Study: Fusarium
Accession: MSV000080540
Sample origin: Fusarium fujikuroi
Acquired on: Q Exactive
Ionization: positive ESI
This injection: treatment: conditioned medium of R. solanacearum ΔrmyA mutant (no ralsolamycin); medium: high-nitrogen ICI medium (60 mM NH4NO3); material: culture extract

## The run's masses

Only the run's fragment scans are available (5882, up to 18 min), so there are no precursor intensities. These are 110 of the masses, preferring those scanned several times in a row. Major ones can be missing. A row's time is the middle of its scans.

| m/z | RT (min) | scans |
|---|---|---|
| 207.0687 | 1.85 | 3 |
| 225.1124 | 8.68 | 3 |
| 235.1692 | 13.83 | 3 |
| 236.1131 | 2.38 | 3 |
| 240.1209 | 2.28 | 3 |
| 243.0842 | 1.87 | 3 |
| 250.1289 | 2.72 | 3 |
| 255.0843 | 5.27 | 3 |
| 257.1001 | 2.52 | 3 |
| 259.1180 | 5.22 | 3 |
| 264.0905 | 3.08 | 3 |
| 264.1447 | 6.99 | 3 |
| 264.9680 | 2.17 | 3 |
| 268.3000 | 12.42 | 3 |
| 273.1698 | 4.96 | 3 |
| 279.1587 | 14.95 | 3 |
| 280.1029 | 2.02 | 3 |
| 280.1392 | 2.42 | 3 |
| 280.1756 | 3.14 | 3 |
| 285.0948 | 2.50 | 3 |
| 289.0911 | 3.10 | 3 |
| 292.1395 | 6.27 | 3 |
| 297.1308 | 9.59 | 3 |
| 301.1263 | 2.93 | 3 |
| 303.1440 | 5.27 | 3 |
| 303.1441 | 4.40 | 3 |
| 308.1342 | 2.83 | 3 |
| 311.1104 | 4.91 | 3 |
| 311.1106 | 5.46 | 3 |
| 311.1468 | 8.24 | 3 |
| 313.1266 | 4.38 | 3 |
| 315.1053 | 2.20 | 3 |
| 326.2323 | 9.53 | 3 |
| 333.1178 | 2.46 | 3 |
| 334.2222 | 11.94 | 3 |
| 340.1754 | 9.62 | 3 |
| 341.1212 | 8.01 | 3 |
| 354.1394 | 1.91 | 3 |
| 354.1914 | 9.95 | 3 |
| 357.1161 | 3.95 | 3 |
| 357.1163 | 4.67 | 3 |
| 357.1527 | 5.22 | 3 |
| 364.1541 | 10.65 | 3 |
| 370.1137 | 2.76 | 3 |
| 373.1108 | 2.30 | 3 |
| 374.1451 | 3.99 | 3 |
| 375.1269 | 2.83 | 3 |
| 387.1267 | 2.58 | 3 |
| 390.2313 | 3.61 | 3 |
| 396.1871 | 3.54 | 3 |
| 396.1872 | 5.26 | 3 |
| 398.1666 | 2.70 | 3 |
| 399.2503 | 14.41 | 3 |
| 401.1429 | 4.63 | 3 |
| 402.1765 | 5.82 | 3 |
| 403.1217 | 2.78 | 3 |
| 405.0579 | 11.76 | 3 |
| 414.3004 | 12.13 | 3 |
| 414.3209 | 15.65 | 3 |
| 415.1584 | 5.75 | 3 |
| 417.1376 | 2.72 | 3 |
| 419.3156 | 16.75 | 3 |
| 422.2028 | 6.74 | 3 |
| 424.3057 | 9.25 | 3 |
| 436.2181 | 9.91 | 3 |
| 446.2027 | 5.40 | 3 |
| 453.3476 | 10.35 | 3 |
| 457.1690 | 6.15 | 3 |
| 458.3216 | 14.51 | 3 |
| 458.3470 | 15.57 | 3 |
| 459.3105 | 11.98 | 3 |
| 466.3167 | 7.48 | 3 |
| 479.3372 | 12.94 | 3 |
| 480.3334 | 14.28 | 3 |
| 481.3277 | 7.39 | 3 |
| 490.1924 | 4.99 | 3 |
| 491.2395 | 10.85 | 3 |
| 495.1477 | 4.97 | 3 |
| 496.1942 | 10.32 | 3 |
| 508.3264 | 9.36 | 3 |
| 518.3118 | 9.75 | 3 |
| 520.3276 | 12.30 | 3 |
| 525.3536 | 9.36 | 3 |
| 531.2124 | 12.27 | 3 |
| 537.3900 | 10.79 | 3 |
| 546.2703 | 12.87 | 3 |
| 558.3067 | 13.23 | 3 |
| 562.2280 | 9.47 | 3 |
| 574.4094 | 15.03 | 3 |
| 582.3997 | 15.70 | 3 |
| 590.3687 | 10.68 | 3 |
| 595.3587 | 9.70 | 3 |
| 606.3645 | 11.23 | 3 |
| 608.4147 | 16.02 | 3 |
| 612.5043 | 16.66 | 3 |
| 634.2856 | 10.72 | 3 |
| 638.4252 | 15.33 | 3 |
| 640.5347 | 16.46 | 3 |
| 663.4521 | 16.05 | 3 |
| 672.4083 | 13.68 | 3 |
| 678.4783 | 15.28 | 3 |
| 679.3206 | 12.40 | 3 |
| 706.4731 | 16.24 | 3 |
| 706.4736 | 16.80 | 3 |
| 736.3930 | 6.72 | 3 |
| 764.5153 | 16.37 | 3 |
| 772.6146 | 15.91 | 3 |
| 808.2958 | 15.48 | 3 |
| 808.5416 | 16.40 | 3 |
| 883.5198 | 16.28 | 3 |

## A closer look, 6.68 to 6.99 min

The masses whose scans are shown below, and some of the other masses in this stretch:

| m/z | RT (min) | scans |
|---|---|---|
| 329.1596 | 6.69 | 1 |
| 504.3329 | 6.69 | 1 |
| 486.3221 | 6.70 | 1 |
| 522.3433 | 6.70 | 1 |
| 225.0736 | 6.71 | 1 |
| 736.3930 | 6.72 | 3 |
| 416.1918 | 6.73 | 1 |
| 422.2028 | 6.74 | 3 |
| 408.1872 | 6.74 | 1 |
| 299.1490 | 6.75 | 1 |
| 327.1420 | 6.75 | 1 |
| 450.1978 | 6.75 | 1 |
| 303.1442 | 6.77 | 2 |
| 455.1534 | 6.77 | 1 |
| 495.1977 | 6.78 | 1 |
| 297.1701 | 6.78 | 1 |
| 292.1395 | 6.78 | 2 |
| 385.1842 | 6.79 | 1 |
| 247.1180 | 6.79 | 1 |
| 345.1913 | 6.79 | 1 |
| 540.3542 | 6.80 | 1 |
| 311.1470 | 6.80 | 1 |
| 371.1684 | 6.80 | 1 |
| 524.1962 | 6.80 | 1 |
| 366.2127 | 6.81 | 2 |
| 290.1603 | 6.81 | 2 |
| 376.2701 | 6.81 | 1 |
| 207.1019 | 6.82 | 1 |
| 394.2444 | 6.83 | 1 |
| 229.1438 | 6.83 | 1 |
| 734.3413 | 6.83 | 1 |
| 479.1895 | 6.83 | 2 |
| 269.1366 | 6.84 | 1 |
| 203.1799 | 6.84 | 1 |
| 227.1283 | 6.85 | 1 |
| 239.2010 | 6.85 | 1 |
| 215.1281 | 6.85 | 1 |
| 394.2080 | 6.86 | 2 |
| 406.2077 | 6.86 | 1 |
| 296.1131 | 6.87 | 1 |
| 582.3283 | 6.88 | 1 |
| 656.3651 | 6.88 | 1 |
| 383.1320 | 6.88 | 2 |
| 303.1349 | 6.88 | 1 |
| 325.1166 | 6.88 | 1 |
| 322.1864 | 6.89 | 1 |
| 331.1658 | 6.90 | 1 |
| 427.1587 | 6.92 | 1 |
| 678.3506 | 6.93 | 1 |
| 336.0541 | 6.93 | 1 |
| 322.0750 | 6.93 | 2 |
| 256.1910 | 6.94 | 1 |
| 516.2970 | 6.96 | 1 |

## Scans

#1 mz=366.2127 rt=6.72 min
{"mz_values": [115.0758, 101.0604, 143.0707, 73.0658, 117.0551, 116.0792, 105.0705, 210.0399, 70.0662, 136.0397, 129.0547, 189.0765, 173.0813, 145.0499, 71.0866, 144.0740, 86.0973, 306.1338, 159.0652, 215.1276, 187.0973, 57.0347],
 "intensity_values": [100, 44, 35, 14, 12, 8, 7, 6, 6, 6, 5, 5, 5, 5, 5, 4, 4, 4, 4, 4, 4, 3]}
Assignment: Ranked ion formulas (unconfirmed): C16H32NO8+ 0.77. Assuming C16H32NO8+: fragment formulas: 189.0765 C8H13O5+, 173.0813 C8H13O4+, 145.0499 C6H9O4+, 129.0547 C6H9O3+, 117.0551 C5H9O3+, 115.0758 C6H11O2+, 105.0705 C8H9+, 101.0604 C5H9O2+, 73.0658 C4H9O+, 71.0866 C5H11+. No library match.

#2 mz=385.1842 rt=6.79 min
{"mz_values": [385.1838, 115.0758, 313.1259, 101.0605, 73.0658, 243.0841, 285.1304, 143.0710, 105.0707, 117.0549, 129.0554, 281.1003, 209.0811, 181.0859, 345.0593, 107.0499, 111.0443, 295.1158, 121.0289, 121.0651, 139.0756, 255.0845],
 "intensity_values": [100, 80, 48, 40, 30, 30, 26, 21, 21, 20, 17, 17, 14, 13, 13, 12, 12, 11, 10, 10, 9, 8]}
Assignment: Fragments with one fitting formula: 117.0549 C5H9O3+, 107.0499 C7H7O+, 105.0707 C8H9+, 101.0605 C5H9O2+, 73.0658 C4H9O+. Ranked ion formulas (unconfirmed): C17H30NaO8+ 0.09. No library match.

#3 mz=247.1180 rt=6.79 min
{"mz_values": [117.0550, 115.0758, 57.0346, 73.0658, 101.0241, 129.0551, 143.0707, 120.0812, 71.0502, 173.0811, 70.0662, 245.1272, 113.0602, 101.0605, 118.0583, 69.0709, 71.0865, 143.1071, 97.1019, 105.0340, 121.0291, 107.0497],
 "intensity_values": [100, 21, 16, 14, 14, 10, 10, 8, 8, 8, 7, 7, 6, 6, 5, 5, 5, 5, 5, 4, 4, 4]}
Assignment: Tentative composition C11H19O6+.
Assigned peaks:
- 57.0346 C3H5O+ (C8H14O5 lost)
- 69.0709 C5H9+ (C6H10O6 lost)
- 71.0502 C4H7O+ (C7H12O5 lost)
- 71.0865 C5H11+ (C6H8O6 lost)
- 73.0658 C4H9O+ (C7H10O5 lost)
- 97.1019 C7H13+ (C4H6O6 lost)
- 101.0241 C4H5O3+ (C7H14O3 lost)
- 101.0605 C5H9O2+ (C6H10O4 lost)
- 105.0340 C7H5O+
- 113.0602 C6H9O2+ (C5H10O4 lost)
- 115.0758 C6H11O2+ (C5H8O4 lost)
- 117.0550 C5H9O3+ (C6H10O3 lost)
- 129.0551 C6H9O3+ (C5H10O3 lost)
- 143.1071 C8H15O2+ (C3H4O4 lost)
- 173.0811 C8H13O4+ (C3H6O2 lost)

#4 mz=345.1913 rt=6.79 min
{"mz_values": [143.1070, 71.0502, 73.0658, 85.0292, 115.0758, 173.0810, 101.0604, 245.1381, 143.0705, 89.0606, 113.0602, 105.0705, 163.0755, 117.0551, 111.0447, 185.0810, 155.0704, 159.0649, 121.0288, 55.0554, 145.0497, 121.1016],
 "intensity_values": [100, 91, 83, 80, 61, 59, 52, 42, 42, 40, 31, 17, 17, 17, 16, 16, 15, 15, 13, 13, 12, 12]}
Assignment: Fragments with one fitting formula: 121.1016 C9H13+, 117.0551 C5H9O3+, 105.0705 C8H9+, 89.0606 C4H9O2+, 85.0292 C4H5O2+, 73.0658 C4H9O+, 71.0502 C4H7O+, 55.0554 C4H7+. Ranked ion formulas (unconfirmed): C18H25N4O3+ 0.08. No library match.

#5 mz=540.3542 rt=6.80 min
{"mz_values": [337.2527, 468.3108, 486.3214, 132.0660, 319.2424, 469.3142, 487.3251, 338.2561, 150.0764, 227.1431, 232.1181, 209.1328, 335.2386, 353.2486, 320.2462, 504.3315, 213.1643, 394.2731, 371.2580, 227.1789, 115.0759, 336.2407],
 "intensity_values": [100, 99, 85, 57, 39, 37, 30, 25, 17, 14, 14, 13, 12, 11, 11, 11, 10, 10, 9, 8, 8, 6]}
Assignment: Likely formula C29H49NO8 ([M+H]+, ion C29H50NO8+). Likely class: Steroids and steroid derivatives.
Assigned peaks:
- 115.0759 C6H11O2+
- 132.0660 C5H10NO3+
- 150.0764 C5H12NO4+
- 209.1328 C16H17+
- 213.1643 C16H21+
- 227.1431 C16H19O+
- 227.1789 C17H23+
- 232.1181 C10H18NO5+
- 336.2407 C16H34NO6+
- 468.3108 C29H42NO4+
- 486.3214 C29H44NO5+ (3 H2O lost)
- 504.3315 C29H46NO6+ (2 H2O lost)
Chance of each structure for C29H49NO8 [M+H]+:
- CC(CCC(=O)NCC(=O)OCC(O)CO)C1CCC2C3C(O)CC4CC(O)CCC4(C)C3CC(O)C12C (in silico) 0.21
- something else 0.79

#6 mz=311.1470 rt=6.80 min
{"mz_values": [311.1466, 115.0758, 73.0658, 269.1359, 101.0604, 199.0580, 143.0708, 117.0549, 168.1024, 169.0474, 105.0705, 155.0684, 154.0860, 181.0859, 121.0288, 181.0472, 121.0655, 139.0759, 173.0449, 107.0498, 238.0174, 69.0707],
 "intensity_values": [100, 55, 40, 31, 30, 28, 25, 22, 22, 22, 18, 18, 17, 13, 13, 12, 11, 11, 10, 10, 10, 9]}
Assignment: Fragments with one fitting formula: 117.0549 C5H9O3+, 105.0705 C8H9+, 101.0604 C5H9O2+, 73.0658 C4H9O+, 69.0707 C5H9+. No confident formula. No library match.

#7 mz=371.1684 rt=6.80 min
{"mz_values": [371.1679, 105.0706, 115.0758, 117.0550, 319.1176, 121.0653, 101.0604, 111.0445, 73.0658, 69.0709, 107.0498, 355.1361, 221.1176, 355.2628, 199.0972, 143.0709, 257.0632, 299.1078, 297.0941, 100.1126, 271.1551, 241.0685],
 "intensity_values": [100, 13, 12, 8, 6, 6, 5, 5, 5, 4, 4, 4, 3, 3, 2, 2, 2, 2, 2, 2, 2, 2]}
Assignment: Fragments with one fitting formula: 117.0550 C5H9O3+, 105.0706 C8H9+, 101.0604 C5H9O2+, 100.1126 C6H14N+, 73.0658 C4H9O+, 69.0709 C5H9+. No confident formula. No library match.

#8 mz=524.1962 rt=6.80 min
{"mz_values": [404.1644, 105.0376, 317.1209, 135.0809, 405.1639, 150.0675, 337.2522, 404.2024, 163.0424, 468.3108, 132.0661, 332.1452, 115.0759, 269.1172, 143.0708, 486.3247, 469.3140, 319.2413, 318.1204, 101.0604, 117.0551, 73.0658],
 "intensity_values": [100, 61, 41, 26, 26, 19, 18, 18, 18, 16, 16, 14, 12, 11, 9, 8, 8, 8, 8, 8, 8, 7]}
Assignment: Fragments with one fitting formula: 132.0661 C5H10NO3+, 117.0551 C5H9O3+, 73.0658 C4H9O+. No confident formula. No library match.

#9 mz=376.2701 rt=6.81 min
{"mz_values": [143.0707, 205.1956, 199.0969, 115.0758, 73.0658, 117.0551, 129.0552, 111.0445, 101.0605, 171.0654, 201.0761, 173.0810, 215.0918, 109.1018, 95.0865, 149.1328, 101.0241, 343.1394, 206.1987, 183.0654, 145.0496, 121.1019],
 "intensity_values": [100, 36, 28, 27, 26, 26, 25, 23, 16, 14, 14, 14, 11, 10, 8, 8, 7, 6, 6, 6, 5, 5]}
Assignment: Ranked ion formulas (unconfirmed): C19H38NO6+ 0.69. Assuming C19H38NO6+: fragment formulas: 205.1956 C15H25+, 201.0761 C9H13O5+, 199.0969 C10H15O4+, 183.0654 C9H11O4+, 173.0810 C8H13O4+, 171.0654 C8H11O4+, 149.1328 C11H17+, 145.0496 C6H9O4+, 129.0552 C6H9O3+, 121.1019 C9H13+, 117.0551 C5H9O3+, 115.0758 C6H11O2+, 111.0445 C6H7O2+, 109.1018 C8H13+, 101.0605 C5H9O2+, 101.0241 C4H5O3+, 95.0865 C7H11+, 73.0658 C4H9O+. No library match.

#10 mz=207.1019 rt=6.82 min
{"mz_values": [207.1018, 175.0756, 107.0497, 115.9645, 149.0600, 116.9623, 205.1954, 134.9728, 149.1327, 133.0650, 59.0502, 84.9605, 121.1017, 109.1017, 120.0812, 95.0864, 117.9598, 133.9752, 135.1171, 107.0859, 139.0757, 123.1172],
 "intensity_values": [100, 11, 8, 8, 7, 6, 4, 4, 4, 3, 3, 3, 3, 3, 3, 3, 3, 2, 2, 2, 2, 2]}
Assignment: Precursor loses CH4O to 175.0756, C3H2O3 to 121.1017. Fragments with one fitting formula: 135.1171 C10H15+, 121.1017 C9H13+, 109.1017 C8H13+, 107.0859 C8H11+, 95.0864 C7H11+, 59.0502 C3H7O+. No confident formula. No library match.

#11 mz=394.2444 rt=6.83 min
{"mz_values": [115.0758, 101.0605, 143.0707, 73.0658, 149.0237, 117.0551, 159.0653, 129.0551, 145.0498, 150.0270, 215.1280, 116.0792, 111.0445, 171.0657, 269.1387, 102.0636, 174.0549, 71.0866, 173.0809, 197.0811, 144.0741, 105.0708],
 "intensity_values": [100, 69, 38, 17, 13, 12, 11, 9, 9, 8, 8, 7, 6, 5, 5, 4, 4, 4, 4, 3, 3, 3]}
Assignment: Ranked ion formulas (unconfirmed): C18H36NO8+ 0.63. The first would be C18H32O8 as [M+NH4]+. Assuming C18H36NO8+: fragments: 215.1280 C11H19O4+, 171.0657 C8H11O4+, 159.0653 C7H11O4+, 149.0237 C8H5O3+, 145.0498 C6H9O4+, 129.0551 C6H9O3+, 117.0551 C5H9O3+, 115.0758 C6H11O2+, 111.0445 C6H7O2+, 101.0605 C5H9O2+, 73.0658 C4H9O+. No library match.

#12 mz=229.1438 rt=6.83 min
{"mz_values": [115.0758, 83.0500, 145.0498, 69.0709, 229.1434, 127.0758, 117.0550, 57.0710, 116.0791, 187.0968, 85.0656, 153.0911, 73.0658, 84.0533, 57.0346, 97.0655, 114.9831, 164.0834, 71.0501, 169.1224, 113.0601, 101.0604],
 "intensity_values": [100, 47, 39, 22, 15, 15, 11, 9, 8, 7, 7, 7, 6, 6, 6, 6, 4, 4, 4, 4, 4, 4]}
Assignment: Tentative composition C12H21O4+. The call may need more than this one scan.
Assigned peaks:
- 57.0346 C3H5O+ (C9H16O3 lost)
- 57.0710 C4H9+ (C8H12O4 lost)
- 69.0709 C5H9+ (C7H12O4 lost)
- 71.0501 C4H7O+ (C8H14O3 lost)
- 73.0658 C4H9O+ (C8H12O3 lost)
- 83.0500 C5H7O+ (C7H14O3 lost)
- 85.0656 C5H9O+ (C7H12O3 lost)
- 97.0655 C6H9O+ (C6H12O3 lost)
- 115.0758 C6H11O2+ (C6H10O2 lost)
- 117.0550 C5H9O3+ (C7H12O lost)
- 127.0758 C7H11O2+ (C5H10O2 lost)
- 145.0498 C6H9O4+ (C6H12 lost)
- 153.0911 C9H13O2+ (C3H8O2 lost)
- 187.0968 C9H15O4+ (C3H6 lost)

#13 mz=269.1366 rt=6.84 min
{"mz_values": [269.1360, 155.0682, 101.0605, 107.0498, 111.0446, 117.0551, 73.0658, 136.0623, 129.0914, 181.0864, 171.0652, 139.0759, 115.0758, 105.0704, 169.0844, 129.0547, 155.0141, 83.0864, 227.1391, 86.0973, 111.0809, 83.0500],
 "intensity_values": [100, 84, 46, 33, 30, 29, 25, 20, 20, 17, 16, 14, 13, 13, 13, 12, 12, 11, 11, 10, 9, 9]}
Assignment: Fragments with one fitting formula: 117.0551 C5H9O3+, 105.0704 C8H9+, 101.0605 C5H9O2+, 86.0973 C5H12N+, 83.0864 C6H11+, 83.0500 C5H7O+, 73.0658 C4H9O+. No confident formula. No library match.

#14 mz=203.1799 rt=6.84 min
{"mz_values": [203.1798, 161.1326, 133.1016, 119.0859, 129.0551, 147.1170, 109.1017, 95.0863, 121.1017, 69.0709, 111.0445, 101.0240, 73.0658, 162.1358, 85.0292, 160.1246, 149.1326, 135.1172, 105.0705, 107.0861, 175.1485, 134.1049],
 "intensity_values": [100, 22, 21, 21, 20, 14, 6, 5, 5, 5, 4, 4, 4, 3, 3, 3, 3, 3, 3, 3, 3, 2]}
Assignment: Composition C15H23+; not identified further.
Assigned peaks:
- 69.0709 C5H9+ (C10H14 lost)
- 95.0863 C7H11+ (C8H12 lost)
- 105.0705 C8H9+ (C7H14 lost)
- 107.0861 C8H11+ (C7H12 lost)
- 109.1017 C8H13+ (C7H10 lost)
- 119.0859 C9H11+ (C6H12 lost)
- 121.1017 C9H13+ (C6H10 lost)
- 133.1016 C10H13+ (C5H10 lost)
- 135.1172 C10H15+ (C5H8 lost)
- 147.1170 C11H15+ (C4H8 lost)
- 149.1326 C11H17+ (C4H6 lost)
- 160.1246 C12H16+•
- 161.1326 C12H17+ (C3H6 lost)
- 175.1485 C13H19+ (C2H4 lost)
- 203.1798 C15H23+ (precursor)

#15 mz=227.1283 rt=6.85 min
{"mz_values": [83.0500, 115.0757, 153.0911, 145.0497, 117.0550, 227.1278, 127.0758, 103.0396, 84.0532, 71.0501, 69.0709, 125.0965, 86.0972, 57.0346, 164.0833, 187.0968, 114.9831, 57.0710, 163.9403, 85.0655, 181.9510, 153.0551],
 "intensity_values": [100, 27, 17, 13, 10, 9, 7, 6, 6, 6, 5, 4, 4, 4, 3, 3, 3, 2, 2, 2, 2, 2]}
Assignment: Tentative composition C12H19O4+.
Assigned peaks:
- 69.0709 C5H9+ (C7H10O4 lost)
- 71.0501 C4H7O+ (C8H12O3 lost)
- 83.0500 C5H7O+ (C7H12O3 lost)
- 103.0396 C4H7O3+ (C8H12O lost)
- 115.0757 C6H11O2+ (C6H8O2 lost)
- 117.0550 C5H9O3+ (C7H10O lost)
- 125.0965 C8H13O+ (C4H6O3 lost)
- 127.0758 C7H11O2+ (C5H8O2 lost)
- 145.0497 C6H9O4+ (C6H10 lost)
- 153.0911 C9H13O2+ (C3H6O2 lost)
- 227.1278 C12H19O4+ (precursor)

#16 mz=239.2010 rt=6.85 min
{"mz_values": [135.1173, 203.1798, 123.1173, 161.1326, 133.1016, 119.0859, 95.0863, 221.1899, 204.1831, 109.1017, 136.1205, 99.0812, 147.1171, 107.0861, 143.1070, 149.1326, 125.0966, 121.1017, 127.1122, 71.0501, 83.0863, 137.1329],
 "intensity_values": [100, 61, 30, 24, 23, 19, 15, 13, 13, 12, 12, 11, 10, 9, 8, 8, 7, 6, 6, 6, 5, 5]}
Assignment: Likely formula C15H26O2 ([M+H]+, ion C15H27O2+).
Assigned peaks:
- 71.0501 C4H7O+ (C11H20O lost)
- 83.0863 C6H11+ (C9H16O2 lost)
- 95.0863 C7H11+ (C8H16O2 lost)
- 99.0812 C6H11O+ (C9H16O lost)
- 107.0861 C8H11+ (C7H16O2 lost)
- 109.1017 C8H13+ (C7H14O2 lost)
- 119.0859 C9H11+
- 121.1017 C9H13+ (C6H14O2 lost)
- 123.1173 C9H15+ (C6H12O2 lost)
- 125.0966 C8H13O+ (C7H14O lost)
- 127.1122 C8H15O+ (C7H12O lost)
- 135.1173 C10H15+ (C5H12O2 lost)
- 137.1329 C10H17+ (C5H10O2 lost)
- 143.1070 C8H15O2+ (C7H12 lost)
- 149.1326 C11H17+ (C4H10O2 lost)
- 161.1326 C12H17+
- 203.1798 C15H23+ (2 H2O lost)
- 221.1899 C15H25O+ (H2O lost)
Chance of each structure for C15H26O2 [M+H]+:
- Bisabolol oxide A, CC1=CCC(C2(C)CCC(O)C(C)(C)O2)CC1 0.22
- Bisabolol oxide B, CC1=CCC(C2(C)CCC(C(C)(C)O)O2)CC1 0.07
- Armillariol A, CC1=CCC(C(C)=CCC(O)C(C)(C)O)CC1 0.05
- something else 0.66

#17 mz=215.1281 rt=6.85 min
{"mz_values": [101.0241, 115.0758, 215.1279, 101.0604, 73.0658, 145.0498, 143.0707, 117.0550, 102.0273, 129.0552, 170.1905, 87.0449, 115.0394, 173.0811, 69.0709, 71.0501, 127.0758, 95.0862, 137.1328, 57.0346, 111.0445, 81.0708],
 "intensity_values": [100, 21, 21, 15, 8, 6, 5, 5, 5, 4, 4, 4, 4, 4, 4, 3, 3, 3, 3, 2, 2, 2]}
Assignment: Tentative composition C11H19O4+. The call may need more than this one scan.
Assigned peaks:
- 73.0658 C4H9O+ (C7H10O3 lost)
- 87.0449 C4H7O2+ (C7H12O2 lost)
- 101.0241 C4H5O3+ (C7H14O lost)
- 101.0604 C5H9O2+ (C6H10O2 lost)
- 115.0394 C5H7O3+ (C6H12O lost)
- 115.0758 C6H11O2+ (C5H8O2 lost)
- 117.0550 C5H9O3+ (C6H10O lost)
- 129.0552 C6H9O3+ (C5H10O lost)
- 145.0498 C6H9O4+ (C5H10 lost)
- 215.1279 C11H19O4+ (precursor)

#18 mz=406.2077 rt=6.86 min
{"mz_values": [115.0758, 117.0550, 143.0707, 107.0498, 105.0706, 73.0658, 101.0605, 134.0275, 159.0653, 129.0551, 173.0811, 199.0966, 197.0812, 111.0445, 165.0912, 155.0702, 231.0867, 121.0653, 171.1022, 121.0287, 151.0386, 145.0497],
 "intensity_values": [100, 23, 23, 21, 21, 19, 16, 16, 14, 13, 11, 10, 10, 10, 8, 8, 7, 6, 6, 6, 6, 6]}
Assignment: Ranked ion formulas (unconfirmed): C18H32NO9+ 0.66; C19H36NO4S2+ 0.11. The first would be C18H28O9 as [M+NH4]+. Assuming C18H32NO9+: assigned product ions: 231.0867 C10H15O6+, 199.0966 C10H15O4+, 197.0812 C10H13O4+, 173.0811 C8H13O4+, 171.1022 C9H15O3+, 165.0912 C10H13O2+, 159.0653 C7H11O4+, 155.0702 C8H11O3+, 151.0386 C8H7O3+, 145.0497 C6H9O4+, 129.0551 C6H9O3+, 121.0653 C8H9O+, 121.0287 C7H5O2+, 117.0550 C5H9O3+, 115.0758 C6H11O2+, 111.0445 C6H7O2+, 107.0498 C7H7O+, 105.0706 C8H9+, 101.0605 C5H9O2+, 73.0658 C4H9O+. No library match.

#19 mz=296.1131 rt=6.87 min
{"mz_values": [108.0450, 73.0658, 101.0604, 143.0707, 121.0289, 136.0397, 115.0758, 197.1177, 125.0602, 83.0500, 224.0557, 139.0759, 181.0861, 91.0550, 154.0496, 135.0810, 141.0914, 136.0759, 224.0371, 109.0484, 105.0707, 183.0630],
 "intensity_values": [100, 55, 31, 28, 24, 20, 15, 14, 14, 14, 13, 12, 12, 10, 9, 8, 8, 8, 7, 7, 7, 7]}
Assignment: Likely formula C14H17NO6 ([M+H]+, ion C14H18NO6+).
Assigned peaks:
- 73.0658 C4H9O+
- 83.0500 C5H7O+
- 91.0550 C7H7+
- 101.0604 C5H9O2+ (C9H9NO4 lost)
- 105.0707 C8H9+ (C6H9NO6 lost)
- 108.0450 C6H6NO+ (C8H12O5 lost)
- 115.0758 C6H11O2+ (C8H7NO4 lost)
- 121.0289 C7H5O2+ (C7H13NO4 lost)
- 125.0602 C7H9O2+ (C7H9NO4 lost)
- 135.0810 C9H11O+ (C5H7NO5 lost)
- 136.0397 C7H6NO2+ (C7H12O4 lost)
- 136.0759 C8H10NO+ (C6H8O5 lost)
- 139.0759 C8H11O2+ (C6H7NO4 lost)
- 141.0914 C8H13O2+ (C6H5NO4 lost)
- 154.0496 C7H8NO3+ (C7H10O3 lost)
- 181.0861 C10H13O3+ (C4H5NO3 lost)
- 197.1177 C11H17O3+ (C3HNO3 lost)
- 224.0557 C10H10NO5+ (C4H8O lost)

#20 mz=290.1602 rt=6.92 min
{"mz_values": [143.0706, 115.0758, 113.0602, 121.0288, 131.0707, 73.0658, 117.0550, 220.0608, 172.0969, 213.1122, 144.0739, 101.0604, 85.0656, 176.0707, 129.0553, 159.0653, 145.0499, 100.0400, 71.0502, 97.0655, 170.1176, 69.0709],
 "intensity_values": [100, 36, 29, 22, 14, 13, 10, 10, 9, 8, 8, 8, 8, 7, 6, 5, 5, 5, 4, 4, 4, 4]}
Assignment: Likely formula C13H20O6 ([M+NH4]+, ion C13H24NO6+).
Assigned peaks:
- 71.0502 C4H7O+
- 73.0658 C4H9O+
- 85.0656 C5H9O+
- 97.0655 C6H9O+ (C7H15NO5 lost)
- 101.0604 C5H9O2+ (C8H15NO4 lost)
- 113.0602 C6H9O2+ (C7H15NO4 lost)
- 115.0758 C6H11O2+ (C7H13NO4 lost)
- 117.0550 C5H9O3+ (C8H15NO3 lost)
- 121.0288 C7H5O2+
- 129.0553 C6H9O3+ (C7H15NO3 lost)
- 131.0707 C6H11O3+ (C7H13NO3 lost)
- 145.0499 C6H9O4+ (C7H15NO2 lost)
- 159.0653 C7H11O4+ (C6H13NO2 lost)
- 172.0969 C8H14NO3+ (C5H10O3 lost)
- 176.0707 C10H10NO2+
- 213.1122 C11H17O4+ (C2H7NO2 lost)

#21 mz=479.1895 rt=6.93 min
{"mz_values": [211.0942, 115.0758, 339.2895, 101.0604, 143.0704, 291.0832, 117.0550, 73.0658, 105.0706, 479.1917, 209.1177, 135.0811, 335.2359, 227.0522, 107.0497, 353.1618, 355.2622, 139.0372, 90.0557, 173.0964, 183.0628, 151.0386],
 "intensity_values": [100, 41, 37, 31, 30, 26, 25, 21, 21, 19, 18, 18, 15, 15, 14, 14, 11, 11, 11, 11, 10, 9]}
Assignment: Fragments with one fitting formula: 117.0550 C5H9O3+, 105.0706 C8H9+, 90.0557 C3H8NO2+, 73.0658 C4H9O+. No confident formula. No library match.

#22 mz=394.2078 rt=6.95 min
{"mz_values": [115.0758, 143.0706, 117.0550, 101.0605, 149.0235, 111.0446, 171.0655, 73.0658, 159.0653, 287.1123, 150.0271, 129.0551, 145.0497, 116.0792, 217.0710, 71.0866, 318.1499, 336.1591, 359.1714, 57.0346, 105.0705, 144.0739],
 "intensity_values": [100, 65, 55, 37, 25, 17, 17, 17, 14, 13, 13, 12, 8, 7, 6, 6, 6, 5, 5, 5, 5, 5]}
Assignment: Tentative composition C17H32NO9+.
Assigned peaks:
- 57.0346 C3H5O+
- 71.0866 C5H11+
- 73.0658 C4H9O+
- 101.0605 C5H9O2+
- 105.0705 C8H9+
- 111.0446 C6H7O2+
- 115.0758 C6H11O2+
- 117.0550 C5H9O3+
- 129.0551 C6H9O3+
- 145.0497 C6H9O4+
- 149.0235 C8H5O3+
- 159.0653 C7H11O4+
- 171.0655 C8H11O4+
- 217.0710 C9H13O6+ (C8H19NO3 lost)
- 359.1714 C17H27O8+ (H2O + NH3 lost)

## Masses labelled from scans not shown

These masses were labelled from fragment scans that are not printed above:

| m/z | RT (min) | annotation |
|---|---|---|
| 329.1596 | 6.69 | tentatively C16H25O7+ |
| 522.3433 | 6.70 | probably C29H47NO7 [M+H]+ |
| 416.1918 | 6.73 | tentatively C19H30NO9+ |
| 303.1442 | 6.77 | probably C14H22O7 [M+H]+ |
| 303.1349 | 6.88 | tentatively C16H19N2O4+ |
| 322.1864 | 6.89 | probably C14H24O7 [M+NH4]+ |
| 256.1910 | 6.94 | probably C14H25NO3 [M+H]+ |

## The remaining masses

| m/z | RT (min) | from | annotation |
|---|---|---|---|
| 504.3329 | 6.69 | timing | probably [M+H-H2O]+ of the molecule that gives 522.3433 (C29H47NO7) |
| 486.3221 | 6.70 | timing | probably [M+H-2H2O]+ of the molecule that gives 522.3433 (C29H47NO7) |
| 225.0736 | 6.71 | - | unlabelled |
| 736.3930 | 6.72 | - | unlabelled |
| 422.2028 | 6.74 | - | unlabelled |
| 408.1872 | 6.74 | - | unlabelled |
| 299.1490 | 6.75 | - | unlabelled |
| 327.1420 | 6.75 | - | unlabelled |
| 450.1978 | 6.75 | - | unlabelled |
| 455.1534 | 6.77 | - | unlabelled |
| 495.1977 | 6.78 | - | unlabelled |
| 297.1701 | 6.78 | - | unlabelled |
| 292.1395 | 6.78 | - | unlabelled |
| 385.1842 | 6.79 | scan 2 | unlabelled |
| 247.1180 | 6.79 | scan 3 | tentatively C11H19O6+ |
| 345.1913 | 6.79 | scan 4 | unlabelled |
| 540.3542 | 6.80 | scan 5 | probably C29H49NO8 [M+H]+ |
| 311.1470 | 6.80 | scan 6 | unlabelled |
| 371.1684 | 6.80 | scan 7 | unlabelled |
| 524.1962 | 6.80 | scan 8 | unlabelled |
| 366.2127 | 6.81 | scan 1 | unlabelled |
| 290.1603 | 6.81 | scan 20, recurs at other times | probably C13H20O6 [M+NH4]+ (perhaps background, or a peak's tail) |
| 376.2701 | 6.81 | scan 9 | unlabelled |
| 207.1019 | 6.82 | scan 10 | unlabelled |
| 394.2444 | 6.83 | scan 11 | unlabelled |
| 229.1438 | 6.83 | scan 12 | tentatively C12H21O4+ |
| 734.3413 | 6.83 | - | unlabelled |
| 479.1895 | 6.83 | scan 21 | unlabelled |
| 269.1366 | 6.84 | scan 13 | unlabelled |
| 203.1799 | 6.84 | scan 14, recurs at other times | C15H23+ (perhaps background, or a peak's tail) |
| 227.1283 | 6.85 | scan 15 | tentatively C12H19O4+ |
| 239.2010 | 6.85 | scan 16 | probably C15H26O2 [M+H]+ |
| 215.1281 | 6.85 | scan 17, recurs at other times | tentatively C11H19O4+ (perhaps background, or a peak's tail) |
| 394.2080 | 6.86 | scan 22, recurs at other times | tentatively C17H32NO9+ (perhaps background, or a peak's tail) |
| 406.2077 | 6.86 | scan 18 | unlabelled |
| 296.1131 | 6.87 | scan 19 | probably C14H17NO6 [M+H]+ |
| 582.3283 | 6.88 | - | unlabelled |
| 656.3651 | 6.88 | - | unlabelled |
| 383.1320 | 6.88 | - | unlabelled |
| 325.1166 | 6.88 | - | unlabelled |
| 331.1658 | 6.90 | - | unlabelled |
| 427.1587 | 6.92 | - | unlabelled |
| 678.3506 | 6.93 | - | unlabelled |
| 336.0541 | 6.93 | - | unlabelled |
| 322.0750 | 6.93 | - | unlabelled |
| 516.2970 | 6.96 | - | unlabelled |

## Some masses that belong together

- At 6.70 min, 3 masses probably come from one molecule, C29H47NO7: 522.3433 [M+H]+, 504.3329 [M+H-H2O]+ and 486.3221 [M+H-2H2O]+.